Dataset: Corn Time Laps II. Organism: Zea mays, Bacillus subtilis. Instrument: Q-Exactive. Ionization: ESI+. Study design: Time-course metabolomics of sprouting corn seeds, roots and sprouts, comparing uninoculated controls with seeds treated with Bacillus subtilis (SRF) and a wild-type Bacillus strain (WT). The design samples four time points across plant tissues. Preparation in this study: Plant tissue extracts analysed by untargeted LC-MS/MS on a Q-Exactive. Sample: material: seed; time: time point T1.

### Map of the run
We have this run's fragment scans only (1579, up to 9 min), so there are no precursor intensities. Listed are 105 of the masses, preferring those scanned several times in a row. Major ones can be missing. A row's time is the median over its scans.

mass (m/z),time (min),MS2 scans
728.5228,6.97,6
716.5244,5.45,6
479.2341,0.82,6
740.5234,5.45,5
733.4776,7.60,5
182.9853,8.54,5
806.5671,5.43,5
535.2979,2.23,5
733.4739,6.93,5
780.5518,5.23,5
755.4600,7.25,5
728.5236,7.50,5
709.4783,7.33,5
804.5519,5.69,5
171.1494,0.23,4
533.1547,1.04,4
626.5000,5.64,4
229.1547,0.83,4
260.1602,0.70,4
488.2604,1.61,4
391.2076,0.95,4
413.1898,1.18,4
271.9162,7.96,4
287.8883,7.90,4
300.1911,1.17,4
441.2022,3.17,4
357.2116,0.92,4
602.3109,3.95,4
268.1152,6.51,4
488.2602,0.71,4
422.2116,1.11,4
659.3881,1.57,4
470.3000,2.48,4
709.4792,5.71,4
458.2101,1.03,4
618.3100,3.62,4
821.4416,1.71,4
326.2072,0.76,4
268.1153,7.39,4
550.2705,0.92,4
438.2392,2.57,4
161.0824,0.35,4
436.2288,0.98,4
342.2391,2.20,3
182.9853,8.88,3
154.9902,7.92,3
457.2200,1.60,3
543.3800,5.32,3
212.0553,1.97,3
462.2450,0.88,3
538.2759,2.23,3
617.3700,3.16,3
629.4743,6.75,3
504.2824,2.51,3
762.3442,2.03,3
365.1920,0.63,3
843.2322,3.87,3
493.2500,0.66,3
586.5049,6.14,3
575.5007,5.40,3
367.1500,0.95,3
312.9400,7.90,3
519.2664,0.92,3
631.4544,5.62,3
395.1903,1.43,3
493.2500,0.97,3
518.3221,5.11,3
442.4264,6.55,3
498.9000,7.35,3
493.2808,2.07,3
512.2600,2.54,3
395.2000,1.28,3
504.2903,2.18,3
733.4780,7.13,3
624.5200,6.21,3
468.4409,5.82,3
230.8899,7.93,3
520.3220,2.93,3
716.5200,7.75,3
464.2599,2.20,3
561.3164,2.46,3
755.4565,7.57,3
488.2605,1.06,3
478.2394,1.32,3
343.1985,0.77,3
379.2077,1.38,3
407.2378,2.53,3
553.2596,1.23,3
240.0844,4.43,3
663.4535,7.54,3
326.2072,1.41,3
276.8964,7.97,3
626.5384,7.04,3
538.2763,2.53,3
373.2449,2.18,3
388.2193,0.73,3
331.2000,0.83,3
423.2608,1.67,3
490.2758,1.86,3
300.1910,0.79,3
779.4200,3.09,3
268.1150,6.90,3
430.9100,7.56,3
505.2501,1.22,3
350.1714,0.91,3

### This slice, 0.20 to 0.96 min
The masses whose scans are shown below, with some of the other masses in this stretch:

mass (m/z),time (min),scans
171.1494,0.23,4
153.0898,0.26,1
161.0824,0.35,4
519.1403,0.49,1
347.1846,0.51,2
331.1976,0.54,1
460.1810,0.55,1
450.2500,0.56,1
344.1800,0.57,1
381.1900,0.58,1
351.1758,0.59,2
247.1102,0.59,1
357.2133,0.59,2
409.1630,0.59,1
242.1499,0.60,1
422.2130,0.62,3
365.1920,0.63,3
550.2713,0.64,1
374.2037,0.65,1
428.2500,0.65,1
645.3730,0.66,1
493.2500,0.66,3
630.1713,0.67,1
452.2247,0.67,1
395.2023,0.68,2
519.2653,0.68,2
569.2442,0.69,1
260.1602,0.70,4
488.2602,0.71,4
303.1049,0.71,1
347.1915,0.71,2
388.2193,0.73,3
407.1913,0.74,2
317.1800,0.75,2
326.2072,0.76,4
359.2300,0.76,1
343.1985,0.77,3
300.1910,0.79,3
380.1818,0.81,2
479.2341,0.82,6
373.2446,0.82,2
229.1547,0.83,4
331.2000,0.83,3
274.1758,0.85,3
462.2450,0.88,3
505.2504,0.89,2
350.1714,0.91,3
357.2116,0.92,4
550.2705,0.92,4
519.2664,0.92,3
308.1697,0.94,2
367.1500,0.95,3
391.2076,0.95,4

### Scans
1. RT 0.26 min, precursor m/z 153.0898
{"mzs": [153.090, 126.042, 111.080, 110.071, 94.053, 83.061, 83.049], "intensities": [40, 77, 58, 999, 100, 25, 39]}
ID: Ion C9H13O2+, likely [M+H]+ of C9H12O2; structure open.

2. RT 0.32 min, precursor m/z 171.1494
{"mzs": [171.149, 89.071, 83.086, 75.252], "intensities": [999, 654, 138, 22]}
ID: Ion C9H19N2O+, likely [M+H]+ of C9H18N2O; structure open. Estimated probability 0.93.
Candidates for C9H18N2O [M+H]+, with the chance of each: 2-amino-N-cyclohexylpropanamide, CC(N)C(=O)NC1CCCCC1, p=0.04; 2-(methylamino)-N-(1-methylcyclopentyl)acetamide, CNCC(=O)NC1(C)CCCC1, p=0.04; 1-Cyclohexyl-3-ethylurea, CCNC(=O)NC1CCCCC1, p=0.04; something else, p=0.88
Peak assignments: 171.149 C9H19N2O+ precursor; 89.071 C3H9N2O+ loss of C6H10; 83.086 C6H11+ loss of C3H8N2O

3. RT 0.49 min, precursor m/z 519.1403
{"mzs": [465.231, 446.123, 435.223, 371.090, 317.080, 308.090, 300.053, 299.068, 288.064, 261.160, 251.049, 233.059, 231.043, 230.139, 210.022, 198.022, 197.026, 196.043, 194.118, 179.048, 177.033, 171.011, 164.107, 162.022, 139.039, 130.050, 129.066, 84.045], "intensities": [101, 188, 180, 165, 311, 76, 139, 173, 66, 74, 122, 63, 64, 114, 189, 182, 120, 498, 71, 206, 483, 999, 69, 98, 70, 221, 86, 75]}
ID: Ion C19H27N4O11S+, likely [M+H]+ of C19H26N4O11S; structure open. Estimated probability 0.80.
Peak assignments: 446.123 C17H24N3O9S+ loss of C2H3NO2; 371.090 C15H19N2O7S+; 317.080 C12H17N2O6S+; 308.090 C10H18N3O6S+; 300.053 C12H14NO6S+; 299.068 C12H15N2O5S+; 261.160 C15H21N2O2+; 230.139 C11H20NO4+; 210.022 C9H8NO3S+; 198.022 C8H8NO3S+; 197.026 C9H9O3S+; 196.043 C9H10NO2S+; 194.118 C11H16NO2+; 171.011 C7H7O3S+; 164.107 C10H14NO+; 162.022 C5H8NO3S+; 139.039 C7H7O3+; 130.050 C5H8NO3+; 129.066 C5H9N2O2+; 84.045 C4H6NO+

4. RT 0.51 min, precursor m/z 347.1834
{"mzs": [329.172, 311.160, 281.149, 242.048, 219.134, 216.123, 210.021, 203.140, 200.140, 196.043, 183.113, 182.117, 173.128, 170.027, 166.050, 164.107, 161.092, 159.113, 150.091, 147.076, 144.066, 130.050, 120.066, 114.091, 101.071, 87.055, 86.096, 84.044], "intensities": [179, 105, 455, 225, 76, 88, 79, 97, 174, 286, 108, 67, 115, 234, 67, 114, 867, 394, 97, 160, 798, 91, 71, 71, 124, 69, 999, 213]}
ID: Tentative composition C15H27N2O7+. This ion alone may not settle the call. Estimated probability 0.57.
Peak assignments: 329.172 C15H25N2O6+ loss of H2O; 311.160 C15H23N2O5+ loss of 2 H2O; 281.149 C14H21N2O4+; 219.134 C9H19N2O4+; 216.123 C10H18NO4+; 203.140 C9H19N2O3+; 183.113 C9H15N2O2+; 182.117 C10H16NO2+; 173.128 C8H17N2O2+; 166.050 C8H8NO3+; 164.107 C10H14NO+; 161.092 C6H13N2O3+; 159.113 C7H15N2O2+; 150.091 C9H12NO+; 147.076 C5H11N2O3+; 144.066 C6H10NO3+; 130.050 C5H8NO3+; 120.066 C4H10NO3+; 114.091 C6H12NO+; 101.071 C4H9N2O+; 87.055 C3H7N2O+; 86.096 C5H12N+; 84.044 C4H6NO+

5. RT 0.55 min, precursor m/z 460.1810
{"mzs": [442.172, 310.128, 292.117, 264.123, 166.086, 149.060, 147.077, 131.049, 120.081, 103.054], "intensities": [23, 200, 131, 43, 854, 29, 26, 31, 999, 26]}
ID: Composition C20H30NO11+; not identified further. Estimated probability 1.00.
Peak assignments: 310.128 C15H20NO6+; 292.117 C15H18NO5+; 264.123 C14H18NO4+; 166.086 C9H12NO2+; 120.081 C8H10N+

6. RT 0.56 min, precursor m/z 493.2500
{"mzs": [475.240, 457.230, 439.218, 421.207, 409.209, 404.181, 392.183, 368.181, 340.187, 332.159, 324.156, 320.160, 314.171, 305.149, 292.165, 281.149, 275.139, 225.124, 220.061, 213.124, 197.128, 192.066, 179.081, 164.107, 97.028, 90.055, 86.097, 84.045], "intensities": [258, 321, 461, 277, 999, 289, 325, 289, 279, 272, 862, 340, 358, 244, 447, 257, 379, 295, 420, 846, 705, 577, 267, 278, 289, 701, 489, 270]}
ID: Tentative composition C20H37N4O10+. Estimated probability 0.51.
Peak assignments: 475.240 C20H35N4O9+ loss of H2O; 457.230 C20H33N4O8+ loss of 2 H2O; 439.218 C20H31N4O7+ loss of 3 H2O; 404.181 C20H26N3O6+; 392.183 C19H26N3O6+; 368.181 C17H26N3O6+; 340.187 C16H26N3O5+; 332.159 C17H22N3O4+; 324.156 C17H24O6+•; 320.160 C18H24O5+•; 314.171 C14H24N3O5+; 281.149 C14H21N2O4+; 225.124 C11H17N2O3+; 220.061 C11H10NO4+; 213.124 C10H17N2O3+; 197.128 C10H17N2O2+; 192.066 C10H10NO3+; 179.081 C9H11N2O2+; 164.107 C10H14NO+; 97.028 C5H5O2+; 90.055 C3H8NO2+; 86.097 C5H12N+; 84.045 C4H6NO+

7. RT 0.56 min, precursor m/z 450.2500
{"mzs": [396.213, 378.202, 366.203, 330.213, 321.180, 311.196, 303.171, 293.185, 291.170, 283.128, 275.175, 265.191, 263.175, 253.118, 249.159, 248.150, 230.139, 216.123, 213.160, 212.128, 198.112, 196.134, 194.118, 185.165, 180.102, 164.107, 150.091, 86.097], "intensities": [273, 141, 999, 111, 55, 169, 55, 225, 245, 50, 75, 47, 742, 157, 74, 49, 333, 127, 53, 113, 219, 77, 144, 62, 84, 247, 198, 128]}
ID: Low-mass fragments fit 164.107 C10H14NO+, 150.091 C9H12NO+, 86.097 C5H12N+. No formula scored well. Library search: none.

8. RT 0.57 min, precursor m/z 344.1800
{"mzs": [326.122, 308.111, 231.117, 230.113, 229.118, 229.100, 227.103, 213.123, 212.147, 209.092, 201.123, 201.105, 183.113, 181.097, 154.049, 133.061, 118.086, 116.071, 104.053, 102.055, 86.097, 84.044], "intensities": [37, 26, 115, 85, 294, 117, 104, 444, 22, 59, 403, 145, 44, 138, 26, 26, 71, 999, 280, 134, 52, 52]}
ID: Tentatively Val-Glu-Pro, CC(C)C(N)C(=O)NC(CCC(=O)O)C(=O)N1CCCC1C(=O)O or a related isomer (C15H25N3O6, [M+H]+). Estimated probability 0.58.
Peak assignments: 230.113 C9H16N3O4+; 229.118 C10H17N2O4+; 227.103 C10H15N2O4+; 213.123 C10H17N2O3+; 209.092 C10H13N2O3+; 201.123 C9H17N2O3+; 183.113 C9H15N2O2+; 181.097 C9H13N2O2+; 118.086 C5H12NO2+; 116.071 C5H10NO2+; 102.055 C4H8NO2+; 86.097 C5H12N+; 84.044 C4H6NO+

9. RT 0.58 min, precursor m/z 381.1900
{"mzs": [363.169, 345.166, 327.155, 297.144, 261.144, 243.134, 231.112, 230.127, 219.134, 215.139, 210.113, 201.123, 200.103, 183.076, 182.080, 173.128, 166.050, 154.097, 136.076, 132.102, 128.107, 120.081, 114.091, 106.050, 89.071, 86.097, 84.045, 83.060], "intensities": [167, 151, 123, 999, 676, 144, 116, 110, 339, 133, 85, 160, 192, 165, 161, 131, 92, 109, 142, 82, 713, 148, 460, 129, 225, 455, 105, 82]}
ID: Low-mass fragments fit 154.097 C7H12N3O+, 136.076 C8H10NO+, 120.081 C8H10N+, 114.091 C6H12NO+, 106.050 C3H8NO3+, 89.071 C3H9N2O+, 86.097 C5H12N+, 84.045 C4H6NO+, 83.060 C4H7N2+. Often a marker: 86.097 (leucine or isoleucine immonium); isomers are possible. No formula scored well. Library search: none.

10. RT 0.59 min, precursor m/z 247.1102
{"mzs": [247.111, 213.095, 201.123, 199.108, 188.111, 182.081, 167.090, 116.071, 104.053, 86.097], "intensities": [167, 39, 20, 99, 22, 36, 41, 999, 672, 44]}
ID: [M+H]+ of C10H18N2O3S; probably Methionylproline, CSCCC(N)C(=O)N1CCCC1C(=O)O or a near isomer. Estimated probability 0.74.
Peak assignments: 247.111 C10H19N2O3S+ precursor; 199.108 C9H15N2O3+ loss of CH4S; 116.071 C5H10NO2+; 104.053 C4H10NS+; 86.097 C5H12N+

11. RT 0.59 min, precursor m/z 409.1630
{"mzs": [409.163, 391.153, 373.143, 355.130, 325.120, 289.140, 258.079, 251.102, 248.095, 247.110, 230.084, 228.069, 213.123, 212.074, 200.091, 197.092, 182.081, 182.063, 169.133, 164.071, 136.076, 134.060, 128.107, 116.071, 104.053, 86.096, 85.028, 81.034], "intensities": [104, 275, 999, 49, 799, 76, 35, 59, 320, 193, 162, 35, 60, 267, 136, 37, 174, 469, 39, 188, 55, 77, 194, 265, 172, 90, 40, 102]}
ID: Neutral losses: H2O to 391.153, 2 H2O to 373.143, C6H10O5 to 247.110. Low-mass fragments fit 136.076 C8H10NO+, 116.071 C5H10NO2+, 86.096 C5H12N+, 81.034 C5H5O+. Tentative formulas, best first: C16H29N2O8S+ 0.47. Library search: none.

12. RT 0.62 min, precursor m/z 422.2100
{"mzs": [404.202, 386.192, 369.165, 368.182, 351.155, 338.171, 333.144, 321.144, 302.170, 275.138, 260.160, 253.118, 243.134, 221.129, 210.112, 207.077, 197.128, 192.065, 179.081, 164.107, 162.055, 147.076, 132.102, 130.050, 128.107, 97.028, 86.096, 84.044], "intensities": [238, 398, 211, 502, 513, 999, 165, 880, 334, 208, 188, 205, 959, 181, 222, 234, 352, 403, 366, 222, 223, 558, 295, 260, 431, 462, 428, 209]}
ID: Low-mass fragments fit 164.107 C10H14NO+, 147.076 C5H11N2O3+, 132.102 C6H14NO2+, 130.050 C5H8NO3+, 97.028 C5H5O2+, 86.096 C5H12N+, 84.044 C4H6NO+. Often a marker: 86.096 (leucine or isoleucine immonium), 84.044 (glutamate or glutamine fragment); isomers are possible. No formula scored well. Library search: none.

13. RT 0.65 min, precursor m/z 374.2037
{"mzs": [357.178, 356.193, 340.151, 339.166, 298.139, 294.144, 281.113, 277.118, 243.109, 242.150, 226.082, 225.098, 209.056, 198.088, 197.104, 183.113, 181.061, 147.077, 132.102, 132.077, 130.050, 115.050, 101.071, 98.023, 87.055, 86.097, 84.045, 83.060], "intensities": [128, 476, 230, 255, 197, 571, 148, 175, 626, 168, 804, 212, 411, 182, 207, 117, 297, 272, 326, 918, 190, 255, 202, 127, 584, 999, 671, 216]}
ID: Ion C15H28N5O6+, likely [M+H]+ of C15H27N5O6; structure open. Estimated probability 0.99.
Peak assignments: 357.178 C15H25N4O6+ loss of NH3; 356.193 C15H26N5O5+ loss of H2O; 339.166 C15H23N4O5+ loss of H2O + NH3; 298.139 C13H20N3O5+ loss of C2H8N2O; 294.144 C14H20N3O4+; 281.113 C13H17N2O5+; 277.118 C14H17N2O4+; 243.109 C9H15N4O4+; 242.150 C11H20N3O3+; 226.082 C9H12N3O4+; 225.098 C9H13N4O3+; 198.088 C8H12N3O3+; 197.104 C8H13N4O2+; 183.113 C9H15N2O2+; 181.061 C8H9N2O3+; 147.077 C5H11N2O3+; 132.102 C6H14NO2+; 132.077 C4H10N3O2+; 130.050 C5H8NO3+; 115.050 C4H7N2O2+; 101.071 C4H9N2O+; 98.023 C4H4NO2+; 87.055 C3H7N2O+; 86.097 C5H12N+; 84.045 C4H6NO+; 83.060 C4H7N2+

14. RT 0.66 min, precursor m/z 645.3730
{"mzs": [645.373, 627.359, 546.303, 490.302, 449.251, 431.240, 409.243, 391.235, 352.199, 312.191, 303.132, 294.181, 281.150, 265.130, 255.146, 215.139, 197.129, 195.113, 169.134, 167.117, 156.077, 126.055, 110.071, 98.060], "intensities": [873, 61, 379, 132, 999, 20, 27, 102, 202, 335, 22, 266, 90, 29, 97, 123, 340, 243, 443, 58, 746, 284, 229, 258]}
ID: Ion C31H49N8O7+, likely [M+H]+ of C31H48N8O7; structure open. Estimated probability 0.97.
Candidates for C31H48N8O7 [M+H]+, with the chance of each: CC(C)C(N)C(=O)N1CCCC1C(=O)N1CCCC1C(=O)N1CCCC1C(=O)NC(C(=O)NC(Cc1cnc[nH]1)C(=O)O)C(C)C (in silico), p=0.16; something else, p=0.84
Peak assignments: 645.373 C31H49N8O7+ precursor; 627.359 C31H47N8O6+ loss of H2O; 546.303 C26H40N7O6+ loss of C5H9NO; 490.302 C25H40N5O5+; 449.251 C21H33N6O5+; 352.199 C16H26N5O4+; 312.191 C15H26N3O4+; 294.181 C15H24N3O3+; 255.146 C11H19N4O3+; 215.139 C10H19N2O3+; 197.129 C10H17N2O2+; 195.113 C10H15N2O2+; 169.134 C9H17N2O+; 167.117 C9H15N2O+; 156.077 C6H10N3O2+; 126.055 C6H8NO2+; 110.071 C5H8N3+; 98.060 C5H8NO+

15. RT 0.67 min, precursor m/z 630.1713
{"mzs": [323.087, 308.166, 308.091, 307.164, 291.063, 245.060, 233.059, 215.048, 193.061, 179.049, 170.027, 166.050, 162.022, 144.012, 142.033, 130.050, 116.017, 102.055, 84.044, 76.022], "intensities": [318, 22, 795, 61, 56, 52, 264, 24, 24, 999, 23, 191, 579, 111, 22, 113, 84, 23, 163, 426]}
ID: Composition C24H32N5O13S+; not identified further. Estimated probability 0.97.
Peak assignments: 307.164 C16H23N2O4+; 166.050 C8H8NO3+; 162.022 C5H8NO3S+; 144.012 C5H6NO2S+; 130.050 C5H8NO3+; 116.017 C4H6NOS+; 84.044 C4H6NO+; 76.022 C2H6NS+

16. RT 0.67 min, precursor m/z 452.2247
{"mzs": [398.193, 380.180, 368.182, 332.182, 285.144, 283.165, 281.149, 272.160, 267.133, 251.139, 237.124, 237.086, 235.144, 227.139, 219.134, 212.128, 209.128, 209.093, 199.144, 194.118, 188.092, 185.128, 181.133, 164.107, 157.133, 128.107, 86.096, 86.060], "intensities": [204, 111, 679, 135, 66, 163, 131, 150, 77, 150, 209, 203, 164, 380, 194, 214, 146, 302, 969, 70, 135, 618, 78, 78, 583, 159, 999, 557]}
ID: Neutral losses: 3 H2O to 398.193, C6H12O6 to 272.160. Low-mass fragments fit 164.107 C10H14NO+, 128.107 C7H14NO+, 86.096 C5H12N+, 86.060 C4H8NO+. Often a marker: 86.096 (leucine or isoleucine immonium); isomers are possible. No formula scored well. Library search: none.

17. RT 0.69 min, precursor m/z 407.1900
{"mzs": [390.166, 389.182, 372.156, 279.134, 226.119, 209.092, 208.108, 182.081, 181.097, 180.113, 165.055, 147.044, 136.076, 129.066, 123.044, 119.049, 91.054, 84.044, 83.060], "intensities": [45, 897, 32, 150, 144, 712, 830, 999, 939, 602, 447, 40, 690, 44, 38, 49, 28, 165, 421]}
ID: Tentatively Gln-Pro-Tyr, NC(=O)CCC(N)C(=O)N1CCCC1C(=O)NC(Cc1ccc(O)cc1)C(=O)O or a related isomer (C19H26N4O6, [M+H]+). Estimated probability 0.68.
Peak assignments: 390.166 C19H24N3O6+ loss of NH3; 389.182 C19H25N4O5+ loss of H2O; 279.134 C14H19N2O4+; 226.119 C10H16N3O3+; 209.092 C10H13N2O3+; 208.108 C10H14N3O2+; 182.081 C9H12NO3+; 181.097 C9H13N2O2+; 180.113 C9H14N3O+; 165.055 C9H9O3+; 147.044 C9H7O2+; 136.076 C8H10NO+; 129.066 C5H9N2O2+; 119.049 C8H7O+; 84.044 C4H6NO+; 83.060 C4H7N2+

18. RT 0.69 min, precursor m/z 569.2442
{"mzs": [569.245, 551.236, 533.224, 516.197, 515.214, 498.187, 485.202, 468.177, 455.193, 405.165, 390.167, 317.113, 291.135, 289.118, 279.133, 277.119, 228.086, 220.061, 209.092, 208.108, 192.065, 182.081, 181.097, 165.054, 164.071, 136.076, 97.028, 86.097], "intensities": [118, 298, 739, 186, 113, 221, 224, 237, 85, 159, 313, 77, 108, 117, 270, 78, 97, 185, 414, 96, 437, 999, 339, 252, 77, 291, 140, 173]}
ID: Ion C25H37N4O11+, likely [M+H]+ of C25H36N4O11; structure open. Estimated probability 0.83.
Candidates for C25H36N4O11 [M+H]+, with the chance of each: NC(=O)CCC(NCC(=O)C(O)C(O)C(O)CO)C(=O)N1CCCC1C(=O)NC(Cc1ccc(O)cc1)C(=O)O (in silico), p=0.11; something else, p=0.89
Peak assignments: 569.245 C25H37N4O11+ precursor; 551.236 C25H35N4O10+ loss of H2O; 533.224 C25H33N4O9+ loss of 2 H2O; 516.197 C25H30N3O9+ loss of 2 H2O + NH3; 515.214 C25H31N4O8+ loss of 3 H2O; 498.187 C25H28N3O8+; 468.177 C24H26N3O7+; 405.165 C20H25N2O7+; 390.167 C19H24N3O6+; 317.113 C16H17N2O5+; 291.135 C15H19N2O4+; 289.118 C15H17N2O4+; 279.133 C14H19N2O4+; 277.119 C14H17N2O4+; 228.086 C10H14NO5+; 220.061 C11H10NO4+; 209.092 C10H13N2O3+; 208.108 C10H14N3O2+; 192.065 C10H10NO3+; 182.081 C9H12NO3+; 181.097 C9H13N2O2+; 165.054 C9H9O3+; 164.071 C9H10NO2+; 136.076 C8H10NO+; 97.028 C5H5O2+; 86.097 C5H12N+

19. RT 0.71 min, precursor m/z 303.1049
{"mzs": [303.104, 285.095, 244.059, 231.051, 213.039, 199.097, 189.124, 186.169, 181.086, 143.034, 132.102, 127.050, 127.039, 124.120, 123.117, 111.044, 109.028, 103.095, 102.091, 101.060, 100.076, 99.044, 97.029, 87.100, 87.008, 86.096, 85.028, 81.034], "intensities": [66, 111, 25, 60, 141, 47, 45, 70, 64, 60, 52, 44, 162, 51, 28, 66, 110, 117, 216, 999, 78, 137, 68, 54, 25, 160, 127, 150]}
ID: Neutral losses: H2O to 285.095. Low-mass fragments fit 132.102 C6H14NO2+, 127.039 C6H7O3+, 111.044 C6H7O2+, 102.091 C5H12NO+, 101.060 C5H9O2+, 100.076 C5H10NO+, 99.044 C5H7O2+, 97.029 C5H5O2+, 86.096 C5H12N+, 85.028 C4H5O2+, 81.034 C5H5O+. Often a marker: 86.096 (leucine or isoleucine immonium); isomers are possible. No formula scored well. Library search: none.

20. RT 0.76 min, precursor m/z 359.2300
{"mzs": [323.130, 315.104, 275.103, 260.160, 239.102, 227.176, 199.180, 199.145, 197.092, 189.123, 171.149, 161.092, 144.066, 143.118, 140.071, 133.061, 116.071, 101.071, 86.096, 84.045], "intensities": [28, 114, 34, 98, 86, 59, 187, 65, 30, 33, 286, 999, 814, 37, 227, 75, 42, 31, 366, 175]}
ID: Ion C16H31N4O5+, likely [M+H]+ of C16H30N4O5; structure open. Estimated probability 0.97.
Peak assignments: 260.160 C11H22N3O4+ loss of C5H9NO; 227.176 C12H23N2O2+; 199.180 C11H23N2O+; 199.145 C10H19N2O2+; 171.149 C9H19N2O+; 161.092 C6H13N2O3+; 144.066 C6H10NO3+; 140.071 C7H10NO2+; 133.061 C4H9N2O3+; 116.071 C5H10NO2+; 86.096 C5H12N+; 84.045 C4H6NO+

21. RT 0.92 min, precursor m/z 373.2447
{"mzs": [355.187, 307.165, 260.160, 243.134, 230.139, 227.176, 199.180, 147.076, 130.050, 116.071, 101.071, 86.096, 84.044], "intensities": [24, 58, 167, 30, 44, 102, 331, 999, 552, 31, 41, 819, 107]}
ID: Ion C17H33N4O5+, likely [M+H]+ of C17H32N4O5; structure open. Estimated probability 1.00.
Candidates for C17H32N4O5 [M+H]+, with the chance of each: Leu-Leu-Gln, CC(C)CC(N)C(=O)NC(CC(C)C)C(=O)NC(CCC(N)=O)C(=O)O, p=0.12; Ile-Ile-Gln, CCC(C)C(N)C(=O)NC(C(=O)NC(CCC(N)=O)C(=O)O)C(C)CC, p=0.09; Leu-Ile-Gln, CCC(C)C(NC(=O)C(N)CC(C)C)C(=O)NC(CCC(N)=O)C(=O)O, p=0.08; Ile-Leu-Gln, CCC(C)C(N)C(=O)NC(CC(C)C)C(=O)NC(CCC(N)=O)C(=O)O, p=0.07; something else, p=0.64
Peak assignments: 260.160 C11H22N3O4+; 230.139 C11H20NO4+; 227.176 C12H23N2O2+; 199.180 C11H23N2O+; 147.076 C5H11N2O3+; 130.050 C5H8NO3+; 101.071 C4H9N2O+; 86.096 C5H12N+; 84.044 C4H6NO+

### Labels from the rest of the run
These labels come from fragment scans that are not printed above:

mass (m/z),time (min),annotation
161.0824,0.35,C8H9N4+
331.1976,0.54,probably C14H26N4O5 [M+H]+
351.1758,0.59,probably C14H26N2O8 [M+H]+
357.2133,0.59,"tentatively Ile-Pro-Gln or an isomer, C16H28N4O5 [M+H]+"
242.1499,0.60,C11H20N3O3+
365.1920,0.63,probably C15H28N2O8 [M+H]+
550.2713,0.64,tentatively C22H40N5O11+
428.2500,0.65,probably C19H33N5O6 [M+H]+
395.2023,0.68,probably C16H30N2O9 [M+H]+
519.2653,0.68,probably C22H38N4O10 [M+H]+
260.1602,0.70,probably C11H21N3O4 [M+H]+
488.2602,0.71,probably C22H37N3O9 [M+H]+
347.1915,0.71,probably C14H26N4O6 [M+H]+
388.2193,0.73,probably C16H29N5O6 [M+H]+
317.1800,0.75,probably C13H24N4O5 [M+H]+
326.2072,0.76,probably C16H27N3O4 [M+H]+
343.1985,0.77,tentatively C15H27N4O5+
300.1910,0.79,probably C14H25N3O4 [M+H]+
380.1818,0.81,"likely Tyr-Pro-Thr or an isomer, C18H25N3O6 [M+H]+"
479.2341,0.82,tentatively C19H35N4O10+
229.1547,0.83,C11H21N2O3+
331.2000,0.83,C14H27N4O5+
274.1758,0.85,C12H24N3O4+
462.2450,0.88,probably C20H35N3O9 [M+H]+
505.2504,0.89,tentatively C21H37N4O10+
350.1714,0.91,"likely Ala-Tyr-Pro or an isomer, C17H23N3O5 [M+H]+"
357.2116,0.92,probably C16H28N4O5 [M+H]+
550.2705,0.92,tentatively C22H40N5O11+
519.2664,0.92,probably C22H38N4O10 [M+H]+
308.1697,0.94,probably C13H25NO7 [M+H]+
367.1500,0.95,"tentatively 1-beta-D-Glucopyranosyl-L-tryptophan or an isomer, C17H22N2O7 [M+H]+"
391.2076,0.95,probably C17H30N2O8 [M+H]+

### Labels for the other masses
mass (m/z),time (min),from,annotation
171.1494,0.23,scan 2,probably C9H18N2O [M+H]+
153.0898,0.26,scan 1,probably C9H12O2 [M+H]+
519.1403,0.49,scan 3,probably C19H26N4O11S [M+H]+
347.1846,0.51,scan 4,tentatively C15H27N2O7+
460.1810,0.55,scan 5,C20H30NO11+
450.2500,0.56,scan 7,unknown
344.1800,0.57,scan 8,"tentatively Val-Glu-Pro or an isomer, C15H25N3O6 [M+H]+"
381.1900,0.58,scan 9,unknown
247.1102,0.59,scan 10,"likely Methionylproline or an isomer, C10H18N2O3S [M+H]+"
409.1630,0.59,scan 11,unknown
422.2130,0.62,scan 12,unknown
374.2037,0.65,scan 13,probably C15H27N5O6 [M+H]+
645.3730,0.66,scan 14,probably C31H48N8O7 [M+H]+
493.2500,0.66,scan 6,tentatively C20H37N4O10+
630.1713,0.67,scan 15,C24H32N5O13S+
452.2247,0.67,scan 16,unknown
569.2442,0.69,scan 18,probably C25H36N4O11 [M+H]+
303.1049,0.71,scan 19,unknown
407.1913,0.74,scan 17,"tentatively Gln-Pro-Tyr or an isomer, C19H26N4O6 [M+H]+"
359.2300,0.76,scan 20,probably C16H30N4O5 [M+H]+
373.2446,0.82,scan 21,probably C17H32N4O5 [M+H]+